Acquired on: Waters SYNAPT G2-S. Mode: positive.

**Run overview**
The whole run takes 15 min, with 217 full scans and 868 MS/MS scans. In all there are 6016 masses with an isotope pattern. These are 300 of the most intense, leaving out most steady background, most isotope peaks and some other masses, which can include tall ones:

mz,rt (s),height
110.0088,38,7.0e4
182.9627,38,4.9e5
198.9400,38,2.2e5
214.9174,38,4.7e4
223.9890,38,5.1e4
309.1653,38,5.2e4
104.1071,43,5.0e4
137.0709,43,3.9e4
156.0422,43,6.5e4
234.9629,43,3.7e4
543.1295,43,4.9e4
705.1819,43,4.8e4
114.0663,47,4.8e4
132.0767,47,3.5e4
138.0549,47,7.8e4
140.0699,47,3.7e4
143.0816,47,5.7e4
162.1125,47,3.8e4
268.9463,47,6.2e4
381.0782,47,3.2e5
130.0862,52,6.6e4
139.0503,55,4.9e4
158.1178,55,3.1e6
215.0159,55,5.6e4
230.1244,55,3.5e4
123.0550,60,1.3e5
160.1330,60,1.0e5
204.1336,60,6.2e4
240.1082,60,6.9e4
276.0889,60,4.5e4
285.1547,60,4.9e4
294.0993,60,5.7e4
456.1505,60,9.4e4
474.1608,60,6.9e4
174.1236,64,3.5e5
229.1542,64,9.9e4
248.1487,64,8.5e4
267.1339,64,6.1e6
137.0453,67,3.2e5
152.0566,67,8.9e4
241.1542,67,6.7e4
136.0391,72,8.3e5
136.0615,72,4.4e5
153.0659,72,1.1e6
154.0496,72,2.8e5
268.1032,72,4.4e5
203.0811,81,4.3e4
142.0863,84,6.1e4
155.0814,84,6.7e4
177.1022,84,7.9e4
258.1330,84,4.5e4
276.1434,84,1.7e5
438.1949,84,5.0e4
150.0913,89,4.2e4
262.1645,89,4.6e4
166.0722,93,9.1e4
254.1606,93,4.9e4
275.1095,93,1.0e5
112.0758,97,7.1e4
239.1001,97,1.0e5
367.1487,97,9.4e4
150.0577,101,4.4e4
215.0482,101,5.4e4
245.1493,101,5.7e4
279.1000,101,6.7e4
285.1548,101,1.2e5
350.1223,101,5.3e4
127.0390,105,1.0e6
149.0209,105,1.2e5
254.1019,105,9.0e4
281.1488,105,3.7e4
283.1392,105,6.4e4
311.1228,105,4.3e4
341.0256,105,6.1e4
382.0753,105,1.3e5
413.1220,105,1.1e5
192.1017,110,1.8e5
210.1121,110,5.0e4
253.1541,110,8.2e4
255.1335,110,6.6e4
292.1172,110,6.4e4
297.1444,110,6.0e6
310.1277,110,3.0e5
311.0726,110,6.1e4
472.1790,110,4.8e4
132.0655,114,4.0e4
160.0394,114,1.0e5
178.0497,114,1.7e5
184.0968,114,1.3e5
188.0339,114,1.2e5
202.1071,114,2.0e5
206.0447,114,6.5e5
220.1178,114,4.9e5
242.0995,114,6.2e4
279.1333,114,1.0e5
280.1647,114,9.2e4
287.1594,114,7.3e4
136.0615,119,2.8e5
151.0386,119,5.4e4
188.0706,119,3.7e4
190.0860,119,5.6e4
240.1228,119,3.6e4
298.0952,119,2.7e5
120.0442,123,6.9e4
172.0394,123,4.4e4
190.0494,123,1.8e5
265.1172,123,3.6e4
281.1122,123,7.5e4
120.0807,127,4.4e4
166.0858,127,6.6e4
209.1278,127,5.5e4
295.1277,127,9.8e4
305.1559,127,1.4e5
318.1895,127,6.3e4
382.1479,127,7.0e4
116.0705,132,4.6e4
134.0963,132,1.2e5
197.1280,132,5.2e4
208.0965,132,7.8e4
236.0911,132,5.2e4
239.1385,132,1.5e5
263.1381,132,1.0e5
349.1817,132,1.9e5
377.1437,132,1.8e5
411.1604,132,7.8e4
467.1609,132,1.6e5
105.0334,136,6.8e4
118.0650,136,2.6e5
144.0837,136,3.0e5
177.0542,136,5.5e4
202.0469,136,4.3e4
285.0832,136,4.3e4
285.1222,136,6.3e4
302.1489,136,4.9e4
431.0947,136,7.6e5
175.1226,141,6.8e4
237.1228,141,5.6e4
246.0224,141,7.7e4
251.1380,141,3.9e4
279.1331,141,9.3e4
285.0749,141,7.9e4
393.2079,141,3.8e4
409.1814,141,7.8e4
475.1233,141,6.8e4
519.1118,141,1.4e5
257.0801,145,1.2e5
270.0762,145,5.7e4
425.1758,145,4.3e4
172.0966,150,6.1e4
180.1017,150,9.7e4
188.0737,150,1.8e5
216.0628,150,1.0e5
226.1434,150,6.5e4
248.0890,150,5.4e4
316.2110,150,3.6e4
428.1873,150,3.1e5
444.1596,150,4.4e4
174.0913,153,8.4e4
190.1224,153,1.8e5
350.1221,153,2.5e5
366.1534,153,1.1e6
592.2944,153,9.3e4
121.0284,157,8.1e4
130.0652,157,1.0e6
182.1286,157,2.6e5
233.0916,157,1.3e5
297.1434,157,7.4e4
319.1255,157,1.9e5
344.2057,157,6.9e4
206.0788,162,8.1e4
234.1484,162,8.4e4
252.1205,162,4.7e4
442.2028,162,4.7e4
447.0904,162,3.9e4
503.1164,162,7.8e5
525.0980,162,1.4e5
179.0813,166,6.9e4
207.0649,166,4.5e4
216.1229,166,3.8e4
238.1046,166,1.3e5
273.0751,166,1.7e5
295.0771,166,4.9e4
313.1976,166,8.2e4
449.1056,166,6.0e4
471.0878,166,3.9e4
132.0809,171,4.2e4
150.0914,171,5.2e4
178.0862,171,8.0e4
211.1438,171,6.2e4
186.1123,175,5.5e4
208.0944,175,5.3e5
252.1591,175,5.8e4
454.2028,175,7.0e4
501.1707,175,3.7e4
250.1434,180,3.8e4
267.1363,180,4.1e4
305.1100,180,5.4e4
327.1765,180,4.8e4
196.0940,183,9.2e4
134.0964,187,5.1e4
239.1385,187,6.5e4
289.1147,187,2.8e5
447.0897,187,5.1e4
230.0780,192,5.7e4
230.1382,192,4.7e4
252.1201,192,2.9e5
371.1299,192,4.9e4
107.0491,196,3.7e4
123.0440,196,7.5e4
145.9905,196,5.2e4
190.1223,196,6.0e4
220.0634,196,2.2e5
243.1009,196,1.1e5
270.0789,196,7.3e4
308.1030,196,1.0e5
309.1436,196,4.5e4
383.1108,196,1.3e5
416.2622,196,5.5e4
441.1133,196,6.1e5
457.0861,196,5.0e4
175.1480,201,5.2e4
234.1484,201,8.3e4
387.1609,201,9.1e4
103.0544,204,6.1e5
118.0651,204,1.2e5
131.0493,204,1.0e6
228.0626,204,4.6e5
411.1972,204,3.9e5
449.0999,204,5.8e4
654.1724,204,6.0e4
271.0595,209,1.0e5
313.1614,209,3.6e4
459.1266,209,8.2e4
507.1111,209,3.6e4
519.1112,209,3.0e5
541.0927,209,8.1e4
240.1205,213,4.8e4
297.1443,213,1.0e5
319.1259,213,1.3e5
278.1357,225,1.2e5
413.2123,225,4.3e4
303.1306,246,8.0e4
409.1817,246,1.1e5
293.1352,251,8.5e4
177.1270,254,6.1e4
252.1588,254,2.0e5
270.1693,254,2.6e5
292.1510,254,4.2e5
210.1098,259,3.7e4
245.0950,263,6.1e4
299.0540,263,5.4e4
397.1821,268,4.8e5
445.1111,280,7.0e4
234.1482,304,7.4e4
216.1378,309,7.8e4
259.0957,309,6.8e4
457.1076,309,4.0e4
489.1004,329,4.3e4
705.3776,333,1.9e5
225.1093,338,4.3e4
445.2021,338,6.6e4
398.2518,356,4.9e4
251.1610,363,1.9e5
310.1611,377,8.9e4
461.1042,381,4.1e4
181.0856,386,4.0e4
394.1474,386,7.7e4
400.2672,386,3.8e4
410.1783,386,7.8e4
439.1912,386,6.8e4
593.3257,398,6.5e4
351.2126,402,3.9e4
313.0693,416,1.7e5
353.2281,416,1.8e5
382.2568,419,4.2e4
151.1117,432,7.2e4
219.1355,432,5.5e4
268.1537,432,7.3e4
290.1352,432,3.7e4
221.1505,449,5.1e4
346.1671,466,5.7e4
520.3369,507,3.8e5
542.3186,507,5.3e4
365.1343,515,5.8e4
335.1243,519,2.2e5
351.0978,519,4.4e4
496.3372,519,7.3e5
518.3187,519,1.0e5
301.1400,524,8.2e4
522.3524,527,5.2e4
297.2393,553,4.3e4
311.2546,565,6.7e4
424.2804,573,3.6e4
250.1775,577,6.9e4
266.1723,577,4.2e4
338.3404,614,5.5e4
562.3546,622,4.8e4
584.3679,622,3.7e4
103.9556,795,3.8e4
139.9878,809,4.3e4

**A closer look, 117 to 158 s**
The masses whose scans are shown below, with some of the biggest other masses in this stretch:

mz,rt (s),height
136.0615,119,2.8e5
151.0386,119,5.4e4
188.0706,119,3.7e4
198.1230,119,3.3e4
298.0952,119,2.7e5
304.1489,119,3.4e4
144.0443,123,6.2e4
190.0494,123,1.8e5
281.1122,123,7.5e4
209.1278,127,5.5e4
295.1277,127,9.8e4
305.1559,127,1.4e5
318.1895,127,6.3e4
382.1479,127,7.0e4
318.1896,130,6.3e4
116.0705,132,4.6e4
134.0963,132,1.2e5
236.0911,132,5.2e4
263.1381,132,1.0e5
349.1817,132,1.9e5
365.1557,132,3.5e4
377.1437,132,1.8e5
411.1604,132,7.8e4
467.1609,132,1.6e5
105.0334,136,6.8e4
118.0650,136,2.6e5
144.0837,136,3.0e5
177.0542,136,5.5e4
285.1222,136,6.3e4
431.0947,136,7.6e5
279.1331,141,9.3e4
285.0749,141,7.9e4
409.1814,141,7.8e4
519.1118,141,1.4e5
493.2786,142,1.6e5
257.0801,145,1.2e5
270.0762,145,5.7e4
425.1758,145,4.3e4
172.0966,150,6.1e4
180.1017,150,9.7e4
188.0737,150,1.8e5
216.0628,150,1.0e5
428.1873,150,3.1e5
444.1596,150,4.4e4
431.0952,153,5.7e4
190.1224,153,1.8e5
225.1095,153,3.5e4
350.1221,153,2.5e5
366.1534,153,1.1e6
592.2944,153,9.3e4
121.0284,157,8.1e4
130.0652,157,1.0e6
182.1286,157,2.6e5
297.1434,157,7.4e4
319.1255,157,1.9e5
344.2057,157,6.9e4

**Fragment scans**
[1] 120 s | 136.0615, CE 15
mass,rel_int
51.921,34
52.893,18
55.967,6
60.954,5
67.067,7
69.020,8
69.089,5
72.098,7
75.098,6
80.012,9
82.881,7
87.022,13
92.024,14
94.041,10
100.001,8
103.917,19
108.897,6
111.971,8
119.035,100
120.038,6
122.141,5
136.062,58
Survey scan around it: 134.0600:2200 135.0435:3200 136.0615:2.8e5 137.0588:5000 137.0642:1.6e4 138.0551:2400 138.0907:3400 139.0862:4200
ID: Composition C5H6N5+; not identified further. Confidence 0.99. Likely class: Imidazopyrimidines.
Peak formulas, by exact mass:
136.062 precursor
119.035 C5H3N4+ (NH3 lost)
94.041 C4H4N3+ (CH2N2 lost)
92.024 C4H2N3+ (CH4N2 lost)

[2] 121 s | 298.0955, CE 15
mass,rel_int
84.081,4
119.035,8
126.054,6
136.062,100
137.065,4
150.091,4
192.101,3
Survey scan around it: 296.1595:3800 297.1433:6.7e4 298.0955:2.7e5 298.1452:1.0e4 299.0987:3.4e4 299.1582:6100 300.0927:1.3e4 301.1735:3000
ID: [M+H]+ of C11H15N5O3S: 5'-methylthioadenosine, CSCC1OC(n2cnc3c(N)ncnc32)C(O)C1O. Confidence 0.91. Likely class: 5'-deoxyribonucleosides.
Structure candidates for C11H15N5O3S [M+H]+, most likely first:
5'-methylthioadenosine, CSCC1OC(n2cnc3c(N)ncnc32)C(O)C1O: 0.91
other: 0.09
Peak formulas, by exact mass:
136.062 C5H6N5+ protonated adenine
126.054 C6H8NO2+
119.035 C5H3N4+

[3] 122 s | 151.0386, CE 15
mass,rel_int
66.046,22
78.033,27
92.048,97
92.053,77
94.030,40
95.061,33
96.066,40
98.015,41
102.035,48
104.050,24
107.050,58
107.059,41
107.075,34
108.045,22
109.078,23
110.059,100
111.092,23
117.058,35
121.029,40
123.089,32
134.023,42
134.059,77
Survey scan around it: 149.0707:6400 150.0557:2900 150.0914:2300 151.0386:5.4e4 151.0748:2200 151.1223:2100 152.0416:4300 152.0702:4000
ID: Precursor loses CH2O to 121.029, CO2 to 107.050. Fragments with one fitting formula: 107.050 C7H7O+. No confident formula. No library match.

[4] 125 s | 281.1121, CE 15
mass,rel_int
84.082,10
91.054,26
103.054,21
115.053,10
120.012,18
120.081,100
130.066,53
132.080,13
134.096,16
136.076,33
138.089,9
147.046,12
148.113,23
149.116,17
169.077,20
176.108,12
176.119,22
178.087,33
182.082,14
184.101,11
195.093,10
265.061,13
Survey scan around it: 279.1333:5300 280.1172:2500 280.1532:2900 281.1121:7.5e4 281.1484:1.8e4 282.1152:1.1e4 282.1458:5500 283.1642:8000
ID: Tentative composition C13H17N2O5+. This spectrum alone may not be enough to confirm it. Confidence 0.60.
Peak formulas, by exact mass:
182.082 C9H12NO3+ (C4H5NO2 lost)
178.087 C10H12NO2+
176.119 C12H16O+•
148.113 C10H14N+
136.076 C8H10NO+
134.096 C9H12N+
132.080 C9H10N+
130.066 C9H8N+
120.081 C8H10N+
103.054 C8H7+
91.054 C7H7+

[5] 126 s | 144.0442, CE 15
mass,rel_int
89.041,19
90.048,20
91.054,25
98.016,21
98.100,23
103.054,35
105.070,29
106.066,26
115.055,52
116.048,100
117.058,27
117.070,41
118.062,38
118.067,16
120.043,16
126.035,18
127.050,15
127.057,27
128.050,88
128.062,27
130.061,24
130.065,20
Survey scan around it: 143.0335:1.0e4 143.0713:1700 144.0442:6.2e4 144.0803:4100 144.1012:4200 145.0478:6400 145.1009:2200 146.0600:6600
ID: Tentative composition C9H6NO+. Some main peaks are unassigned, so the spectrum may be mixed.

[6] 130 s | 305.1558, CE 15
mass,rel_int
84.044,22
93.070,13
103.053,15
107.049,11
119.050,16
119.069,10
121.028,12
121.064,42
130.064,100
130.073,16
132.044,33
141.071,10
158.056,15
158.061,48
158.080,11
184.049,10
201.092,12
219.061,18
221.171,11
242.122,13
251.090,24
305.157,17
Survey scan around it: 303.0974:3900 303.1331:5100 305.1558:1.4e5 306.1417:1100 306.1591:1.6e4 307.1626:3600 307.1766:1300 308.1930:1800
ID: Fragments with one fitting formula: 119.069 C5H11O3+, 93.070 C7H9+, 84.044 C4H6NO+. No confident formula. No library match.

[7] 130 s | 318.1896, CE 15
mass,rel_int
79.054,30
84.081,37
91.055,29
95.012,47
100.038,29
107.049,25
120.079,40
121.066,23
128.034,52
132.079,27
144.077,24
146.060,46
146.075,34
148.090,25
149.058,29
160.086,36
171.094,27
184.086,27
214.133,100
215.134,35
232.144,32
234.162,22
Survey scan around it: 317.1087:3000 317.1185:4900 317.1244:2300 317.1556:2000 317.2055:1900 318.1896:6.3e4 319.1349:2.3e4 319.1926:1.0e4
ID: Fragments with one fitting formula: 128.034 C5H6NO3+, 95.012 C5H3O2+, 91.055 C7H7+, 84.081 C5H10N+, 79.054 C6H7+. No confident formula. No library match.

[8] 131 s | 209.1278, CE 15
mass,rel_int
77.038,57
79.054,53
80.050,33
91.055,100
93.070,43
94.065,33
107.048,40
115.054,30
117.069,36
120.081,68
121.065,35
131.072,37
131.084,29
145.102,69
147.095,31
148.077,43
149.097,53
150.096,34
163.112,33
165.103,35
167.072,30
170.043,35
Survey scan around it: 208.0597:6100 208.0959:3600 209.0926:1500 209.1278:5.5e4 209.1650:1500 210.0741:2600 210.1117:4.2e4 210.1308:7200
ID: Tentative composition C11H17N2O2+. This scan alone may not settle the call. Confidence 0.81.
Peak formulas, by exact mass:
165.103 C9H13N2O+ (C2H4O lost)
149.097 C10H13O+ (CH4N2O lost)
131.072 C9H9N+•
121.065 C8H9O+ (C3H8N2O lost)
120.081 C8H10N+ (C3H7NO2 lost)
117.069 C9H9+ (C2H8N2O2 lost)
115.054 C9H7+
94.065 C6H8N+
93.070 C7H9+
91.055 C7H7+
80.050 C5H6N+
79.054 C6H7+
77.038 C6H5+

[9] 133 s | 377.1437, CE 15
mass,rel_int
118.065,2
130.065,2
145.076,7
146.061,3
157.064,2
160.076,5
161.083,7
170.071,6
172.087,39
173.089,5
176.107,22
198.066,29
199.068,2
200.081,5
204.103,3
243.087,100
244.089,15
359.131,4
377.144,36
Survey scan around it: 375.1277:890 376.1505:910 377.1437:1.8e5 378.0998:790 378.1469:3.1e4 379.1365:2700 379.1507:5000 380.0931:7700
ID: Likely Riboflavin, Cc1cc2nc3c(=O)[nH]c(=O)nc-3n(CC(O)C(O)C(O)CO)c2cc1C (C17H20N4O6, [M+H]+). Confidence 0.88. Likely class: Pteridines and derivatives.
Structure candidates for C17H20N4O6 [M+H]+, most likely first:
Riboflavin, Cc1cc2nc3c(=O)[nH]c(=O)nc-3n(CC(O)C(O)C(O)CO)c2cc1C: 0.88
other: 0.12
Peak formulas, by exact mass:
377.144 precursor
200.081 C11H10N3O+
198.066 C11H8N3O+
176.107 C11H14NO+
172.087 C10H10N3+
170.071 C10H8N3+
160.076 C10H10NO+
145.076 C9H9N2+

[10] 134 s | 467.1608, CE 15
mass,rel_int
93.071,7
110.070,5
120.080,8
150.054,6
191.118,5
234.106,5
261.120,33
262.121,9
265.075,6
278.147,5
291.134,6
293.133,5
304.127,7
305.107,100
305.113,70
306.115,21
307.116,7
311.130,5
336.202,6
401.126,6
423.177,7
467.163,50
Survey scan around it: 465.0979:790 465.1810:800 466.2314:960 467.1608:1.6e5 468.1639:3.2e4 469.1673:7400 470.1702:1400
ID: Fragments with one fitting formula: 120.080 C8H10N+, 93.071 C7H9+. No confident formula. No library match.

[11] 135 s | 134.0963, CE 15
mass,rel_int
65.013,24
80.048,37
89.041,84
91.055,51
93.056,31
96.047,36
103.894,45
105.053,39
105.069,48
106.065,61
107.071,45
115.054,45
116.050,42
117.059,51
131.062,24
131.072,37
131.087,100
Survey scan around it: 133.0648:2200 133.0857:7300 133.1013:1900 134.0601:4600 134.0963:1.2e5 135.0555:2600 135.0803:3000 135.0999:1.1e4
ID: Composition C9H12N+; not identified further. Some main peaks are unassigned, so the spectrum may be mixed.

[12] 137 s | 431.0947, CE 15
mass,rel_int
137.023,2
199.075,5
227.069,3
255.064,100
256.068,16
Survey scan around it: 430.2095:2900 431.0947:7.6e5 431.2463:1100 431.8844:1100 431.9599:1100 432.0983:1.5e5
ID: Likely formula C21H18O10 ([M+H]+, ion C21H19O10+). Confidence 0.84.
Structure candidates for C21H18O10 [M+H]+, most likely first:
daidzein-7-o-glucuronide, O=C(O)C1OC(Oc2ccc3c(=O)c(-c4ccc(O)cc4)coc3c2)C(O)C(O)C1O: 0.49
Daidzein 4'-O-glucuronide, O=C(O)C1OC(Oc2ccc(-c3coc4cc(O)ccc4c3=O)cc2)C(O)C(O)C1O: 0.06
other: 0.45
Peak formulas, by exact mass:
255.064 C15H11O4+
199.075 C13H11O2+

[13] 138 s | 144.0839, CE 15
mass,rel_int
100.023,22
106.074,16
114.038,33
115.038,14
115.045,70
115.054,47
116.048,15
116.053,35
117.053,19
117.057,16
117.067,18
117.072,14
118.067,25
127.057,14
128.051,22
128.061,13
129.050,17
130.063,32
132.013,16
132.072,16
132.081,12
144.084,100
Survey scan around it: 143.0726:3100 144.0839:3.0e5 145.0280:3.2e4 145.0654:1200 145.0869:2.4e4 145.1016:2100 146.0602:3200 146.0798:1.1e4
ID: Tentative composition C7H14NS+.

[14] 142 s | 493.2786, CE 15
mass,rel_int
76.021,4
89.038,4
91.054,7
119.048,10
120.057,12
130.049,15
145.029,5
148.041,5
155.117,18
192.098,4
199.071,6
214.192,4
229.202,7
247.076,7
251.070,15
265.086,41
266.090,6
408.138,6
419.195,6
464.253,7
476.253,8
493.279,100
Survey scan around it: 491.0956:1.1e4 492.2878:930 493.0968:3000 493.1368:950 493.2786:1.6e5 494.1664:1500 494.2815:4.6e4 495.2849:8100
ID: Precursor loses NH3 to 476.253. Tentative formulas, best first: C28H37N4O4+ 0.58. If right, neutral C28H36N4O4, [M+H]+. Assuming C28H37N4O4+: fragments: 476.253 C28H34N3O4+, 464.253 C27H34N3O4+, 419.195 C25H27N2O4+, 265.086 C17H13O3+, 251.070 C16H11O3+, 247.076 C17H11O2+, 229.202 C11H25N4O+, 199.071 C8H11N2O4+, 192.098 C6H14N3O4+, 155.117 C8H15N2O+, 145.029 C9H5O2+, 130.049 C5H8NO3+, 119.048 C8H7O+, 91.054 C7H7+, 89.038 C7H5+. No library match.

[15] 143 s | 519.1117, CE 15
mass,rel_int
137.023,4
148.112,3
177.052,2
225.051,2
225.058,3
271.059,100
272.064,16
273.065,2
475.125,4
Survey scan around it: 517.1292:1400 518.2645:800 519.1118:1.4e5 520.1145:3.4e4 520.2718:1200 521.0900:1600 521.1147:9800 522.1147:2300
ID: Composition C24H23O13+; not identified further. This scan alone may not settle the call. Confidence 0.97.
Peak formulas, by exact mass:
475.125 C23H23O11+ (CO2 lost)
271.059 C15H11O5+
137.023 C7H5O3+

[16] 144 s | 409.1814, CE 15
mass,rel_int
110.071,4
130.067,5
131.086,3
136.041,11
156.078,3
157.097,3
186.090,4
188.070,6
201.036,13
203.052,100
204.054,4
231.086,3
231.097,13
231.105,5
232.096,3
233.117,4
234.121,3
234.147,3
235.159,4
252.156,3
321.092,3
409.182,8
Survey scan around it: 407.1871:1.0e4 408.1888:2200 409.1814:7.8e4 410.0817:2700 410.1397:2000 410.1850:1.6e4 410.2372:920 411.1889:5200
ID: Tentative composition C16H34KO9+. This ion alone may not settle the call.

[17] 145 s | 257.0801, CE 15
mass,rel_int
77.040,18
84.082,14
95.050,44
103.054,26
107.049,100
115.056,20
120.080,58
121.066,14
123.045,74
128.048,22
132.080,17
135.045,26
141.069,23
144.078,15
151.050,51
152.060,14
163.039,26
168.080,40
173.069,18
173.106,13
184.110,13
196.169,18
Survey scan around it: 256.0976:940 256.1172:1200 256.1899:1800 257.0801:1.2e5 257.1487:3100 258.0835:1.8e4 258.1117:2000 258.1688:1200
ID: Fragments with one fitting formula: 141.069 C11H9+, 123.045 C7H7O2+, 121.066 C8H9O+, 120.080 C8H10N+, 103.054 C8H7+, 95.050 C6H7O+. No confident formula. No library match.

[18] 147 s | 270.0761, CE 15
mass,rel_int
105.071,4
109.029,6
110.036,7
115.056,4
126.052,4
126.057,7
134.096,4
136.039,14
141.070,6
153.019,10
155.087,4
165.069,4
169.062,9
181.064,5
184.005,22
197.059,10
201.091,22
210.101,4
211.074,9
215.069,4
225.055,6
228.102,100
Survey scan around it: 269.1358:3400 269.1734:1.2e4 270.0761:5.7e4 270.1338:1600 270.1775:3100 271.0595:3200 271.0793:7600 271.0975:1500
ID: Fragments with one fitting formula: 141.070 C11H9+, 109.029 C6H5O2+. No confident formula. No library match.

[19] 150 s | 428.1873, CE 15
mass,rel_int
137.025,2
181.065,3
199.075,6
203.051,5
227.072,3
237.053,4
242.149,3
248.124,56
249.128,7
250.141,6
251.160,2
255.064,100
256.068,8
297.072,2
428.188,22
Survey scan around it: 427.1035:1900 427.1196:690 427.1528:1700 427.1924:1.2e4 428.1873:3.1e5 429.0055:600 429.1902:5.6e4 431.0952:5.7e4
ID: Composition C18H31NNaO9+; not identified further. This scan alone may not settle the call. Some main peaks are unassigned, so the spectrum may be mixed.

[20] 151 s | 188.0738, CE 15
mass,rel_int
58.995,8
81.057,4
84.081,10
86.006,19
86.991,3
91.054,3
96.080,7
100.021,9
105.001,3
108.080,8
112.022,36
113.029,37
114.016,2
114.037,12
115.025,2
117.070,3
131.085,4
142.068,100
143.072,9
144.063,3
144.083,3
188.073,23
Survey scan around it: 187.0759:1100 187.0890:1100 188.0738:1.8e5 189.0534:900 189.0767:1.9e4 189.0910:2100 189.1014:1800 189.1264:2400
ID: Likely formula C8H13NO2S ([M+H]+, ion C8H14NO2S+). Confidence 0.77. Likely class: Carboxylic acids and derivatives.
Structure candidates for C8H13NO2S [M+H]+, most likely first:
2-butan-2-yl-4,5-dihydro-1,3-thiazole-4-carboxylic acid, CCC(C)C1=NC(C(=O)O)CS1: 0.45
CCCCC1=NC(C(=O)O)CS1 (in silico): 0.05
CCC1(C)C=NC(C(=O)O)CS1 (in silico): 0.03
other: 0.47
Peak formulas, by exact mass:
188.073 precursor
142.068 C7H12NS+ (CH2O2 lost)
114.037 C5H8NS+ (C3H6O2 lost)
112.022 C5H6NS+ (C3H8O2 lost)
108.080 C7H10N+ (CH4O2S lost)
100.021 C4H6NS+ (C4H8O2 lost)
96.080 C6H10N+ (C2H4O2S lost)
86.006 C3H4NS+
84.081 C5H10N+
58.995 C2H3S+

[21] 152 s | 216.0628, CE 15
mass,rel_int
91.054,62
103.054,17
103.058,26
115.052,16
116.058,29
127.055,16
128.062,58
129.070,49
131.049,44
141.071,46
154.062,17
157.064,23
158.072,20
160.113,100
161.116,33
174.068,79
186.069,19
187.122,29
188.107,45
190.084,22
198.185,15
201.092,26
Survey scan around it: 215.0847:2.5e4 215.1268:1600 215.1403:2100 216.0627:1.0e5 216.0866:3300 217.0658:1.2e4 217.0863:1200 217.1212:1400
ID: Fragments with one fitting formula: 141.071 C11H9+, 103.054 C8H7+, 91.054 C7H7+. No confident formula. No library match.

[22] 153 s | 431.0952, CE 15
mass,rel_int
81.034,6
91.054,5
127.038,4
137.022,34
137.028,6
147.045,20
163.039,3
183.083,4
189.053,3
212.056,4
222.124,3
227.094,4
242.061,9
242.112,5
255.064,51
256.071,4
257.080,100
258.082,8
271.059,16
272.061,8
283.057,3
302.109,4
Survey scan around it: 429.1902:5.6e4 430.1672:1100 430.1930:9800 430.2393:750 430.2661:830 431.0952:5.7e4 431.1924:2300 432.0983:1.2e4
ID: Likely formula C21H18O10 ([M+H]+, ion C21H19O10+). This scan alone may not settle the call. Confidence 0.79.
Structure candidates for C21H18O10 [M+H]+, most likely first:
daidzein-7-o-glucuronide, O=C(O)C1OC(Oc2ccc3c(=O)c(-c4ccc(O)cc4)coc3c2)C(O)C(O)C1O: 0.39
Daidzein 4'-O-glucuronide, O=C(O)C1OC(Oc2ccc(-c3coc4cc(O)ccc4c3=O)cc2)C(O)C(O)C1O: 0.05
other: 0.56
Peak formulas, by exact mass:
271.059 C15H11O5+
257.080 C15H13O4+
255.064 C15H11O4+
91.054 C7H7+
81.034 C5H5O+

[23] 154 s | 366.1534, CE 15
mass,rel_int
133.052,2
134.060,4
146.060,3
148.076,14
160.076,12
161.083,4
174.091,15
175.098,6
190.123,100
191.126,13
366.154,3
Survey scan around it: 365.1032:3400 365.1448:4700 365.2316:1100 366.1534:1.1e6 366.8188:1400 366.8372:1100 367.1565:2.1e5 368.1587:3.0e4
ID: Tentative composition C18H24NO7+. Confidence 0.71.
Structure candidates for C18H23NO7 [M+H]+, most likely first:
CC(C)CC1=CC2C(OC(=O)C3OC(O)(CO)C(O)C3O)=CN=C2C=C1: 0.11
other: 0.89
Peak formulas, by exact mass:
366.154 precursor
190.123 C12H16NO+
174.091 C11H12NO+
160.076 C10H10NO+
148.076 C9H10NO+

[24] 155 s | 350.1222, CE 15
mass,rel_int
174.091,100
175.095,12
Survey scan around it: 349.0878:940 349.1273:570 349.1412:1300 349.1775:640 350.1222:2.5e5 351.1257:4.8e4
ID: Likely formula C17H19NO7 ([M+H]+, ion C17H20NO7+). Confidence 0.82.
Peak formulas, by exact mass:
174.091 C11H12NO+

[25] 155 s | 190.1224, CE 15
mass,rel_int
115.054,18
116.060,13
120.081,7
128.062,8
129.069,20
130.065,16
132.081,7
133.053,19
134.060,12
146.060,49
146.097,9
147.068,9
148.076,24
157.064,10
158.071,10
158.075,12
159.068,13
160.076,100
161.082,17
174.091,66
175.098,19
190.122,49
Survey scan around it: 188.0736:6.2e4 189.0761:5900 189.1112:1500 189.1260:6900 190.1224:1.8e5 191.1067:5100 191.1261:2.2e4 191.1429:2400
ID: Appears at about the same time as scan 23, which has this ion among its fragments, so it may be a piece broken off in the ion source. Going by this scan only: Composition C12H16NO+; not identified further. Confidence 1.00.
Peak formulas, by exact mass:
190.122 precursor
175.098 C11H13NO+•
174.091 C11H12NO+ (CH4 lost)
160.076 C10H10NO+ (C2H6 lost)
148.076 C9H10NO+ (C3H6 lost)
146.097 C10H12N+ (C2H4O lost)
146.060 C9H8NO+ (C3H8 lost)
134.060 C8H8NO+ (C4H8 lost)
133.053 C8H7NO+•
132.081 C9H10N+ (C3H6O lost)
130.065 C9H8N+ (C3H8O lost)
129.069 C10H9+ (C2H7NO lost)
120.081 C8H10N+ (C4H6O lost)
115.054 C9H7+ (C3H9NO lost)

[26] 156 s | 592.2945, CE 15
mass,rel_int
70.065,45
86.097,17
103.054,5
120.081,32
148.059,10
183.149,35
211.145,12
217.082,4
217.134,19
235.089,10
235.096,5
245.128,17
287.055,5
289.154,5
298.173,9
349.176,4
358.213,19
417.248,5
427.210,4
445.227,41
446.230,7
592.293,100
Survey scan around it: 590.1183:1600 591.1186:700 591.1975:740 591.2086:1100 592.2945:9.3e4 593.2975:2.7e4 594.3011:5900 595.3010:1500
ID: Likely formula C28H41N5O9 ([M+H]+, ion C28H42N5O9+). Confidence 0.96. Likely class: Polypeptides.
Peak formulas, by exact mass:
592.293 precursor
445.227 C19H33N4O8+
358.213 C20H28N3O3+
349.176 C18H25N2O5+
298.173 C9H24N5O6+
289.154 C16H21N2O3+
245.128 C14H17N2O2+
217.134 C13H17N2O+
217.082 C8H13N2O5+
183.149 C10H19N2O+
148.059 C5H10NO4+
120.081 C8H10N+
103.054 C8H7+
86.097 C5H12N+
70.065 C4H8N+

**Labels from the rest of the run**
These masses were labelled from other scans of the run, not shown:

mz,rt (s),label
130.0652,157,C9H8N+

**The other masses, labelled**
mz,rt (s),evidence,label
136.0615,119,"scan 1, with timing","C5H6N5+, probably an in-source fragment of the molecule that gives 298.0952 (5'-methylthioadenosine)"
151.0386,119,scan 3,unknown
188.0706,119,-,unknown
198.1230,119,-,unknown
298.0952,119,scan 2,"5'-methylthioadenosine, C11H15N5O3S [M+H]+"
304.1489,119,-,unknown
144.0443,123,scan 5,tentatively C9H6NO+ (the spectrum may be mixed)
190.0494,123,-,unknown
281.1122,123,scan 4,tentatively C13H17N2O5+
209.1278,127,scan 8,tentatively C11H17N2O2+
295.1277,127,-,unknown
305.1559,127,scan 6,unknown
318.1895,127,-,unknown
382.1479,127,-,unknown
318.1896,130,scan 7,unknown
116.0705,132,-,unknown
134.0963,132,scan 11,probably C9H12N+ (the spectrum may be mixed)
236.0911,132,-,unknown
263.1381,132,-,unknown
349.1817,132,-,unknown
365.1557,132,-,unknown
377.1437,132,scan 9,"likely Riboflavin, C17H20N4O6 [M+H]+"
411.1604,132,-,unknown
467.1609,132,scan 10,unknown
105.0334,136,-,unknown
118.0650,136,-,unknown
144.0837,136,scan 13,tentatively C7H14NS+
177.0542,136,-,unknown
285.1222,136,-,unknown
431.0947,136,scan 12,probably C21H18O10 [M+H]+
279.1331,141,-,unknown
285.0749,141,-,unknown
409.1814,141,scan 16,tentatively C16H34KO9+
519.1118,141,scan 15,probably C24H23O13+
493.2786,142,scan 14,unknown
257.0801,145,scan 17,unknown
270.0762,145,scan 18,unknown
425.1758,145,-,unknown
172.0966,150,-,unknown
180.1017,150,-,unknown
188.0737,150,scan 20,probably C8H13NO2S [M+H]+
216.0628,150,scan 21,unknown
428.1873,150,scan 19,probably C18H31NNaO9+ (the spectrum may be mixed)
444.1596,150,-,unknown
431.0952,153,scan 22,probably C21H18O10 [M+H]+
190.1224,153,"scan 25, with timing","C12H16NO+, probably an in-source fragment of the molecule that gives 366.1534 (tentatively C18H24NO7+)"
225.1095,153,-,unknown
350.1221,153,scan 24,probably C17H19NO7 [M+H]+
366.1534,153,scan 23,tentatively C18H24NO7+
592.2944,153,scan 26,probably C28H41N5O9 [M+H]+
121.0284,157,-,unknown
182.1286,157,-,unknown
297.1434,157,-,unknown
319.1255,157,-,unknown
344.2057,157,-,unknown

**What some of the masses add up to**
- At 119 s, 2 masses probably come from one molecule, 5'-methylthioadenosine (C11H15N5O3S): 298.0952 [M+H]+ and 136.0615 fragment.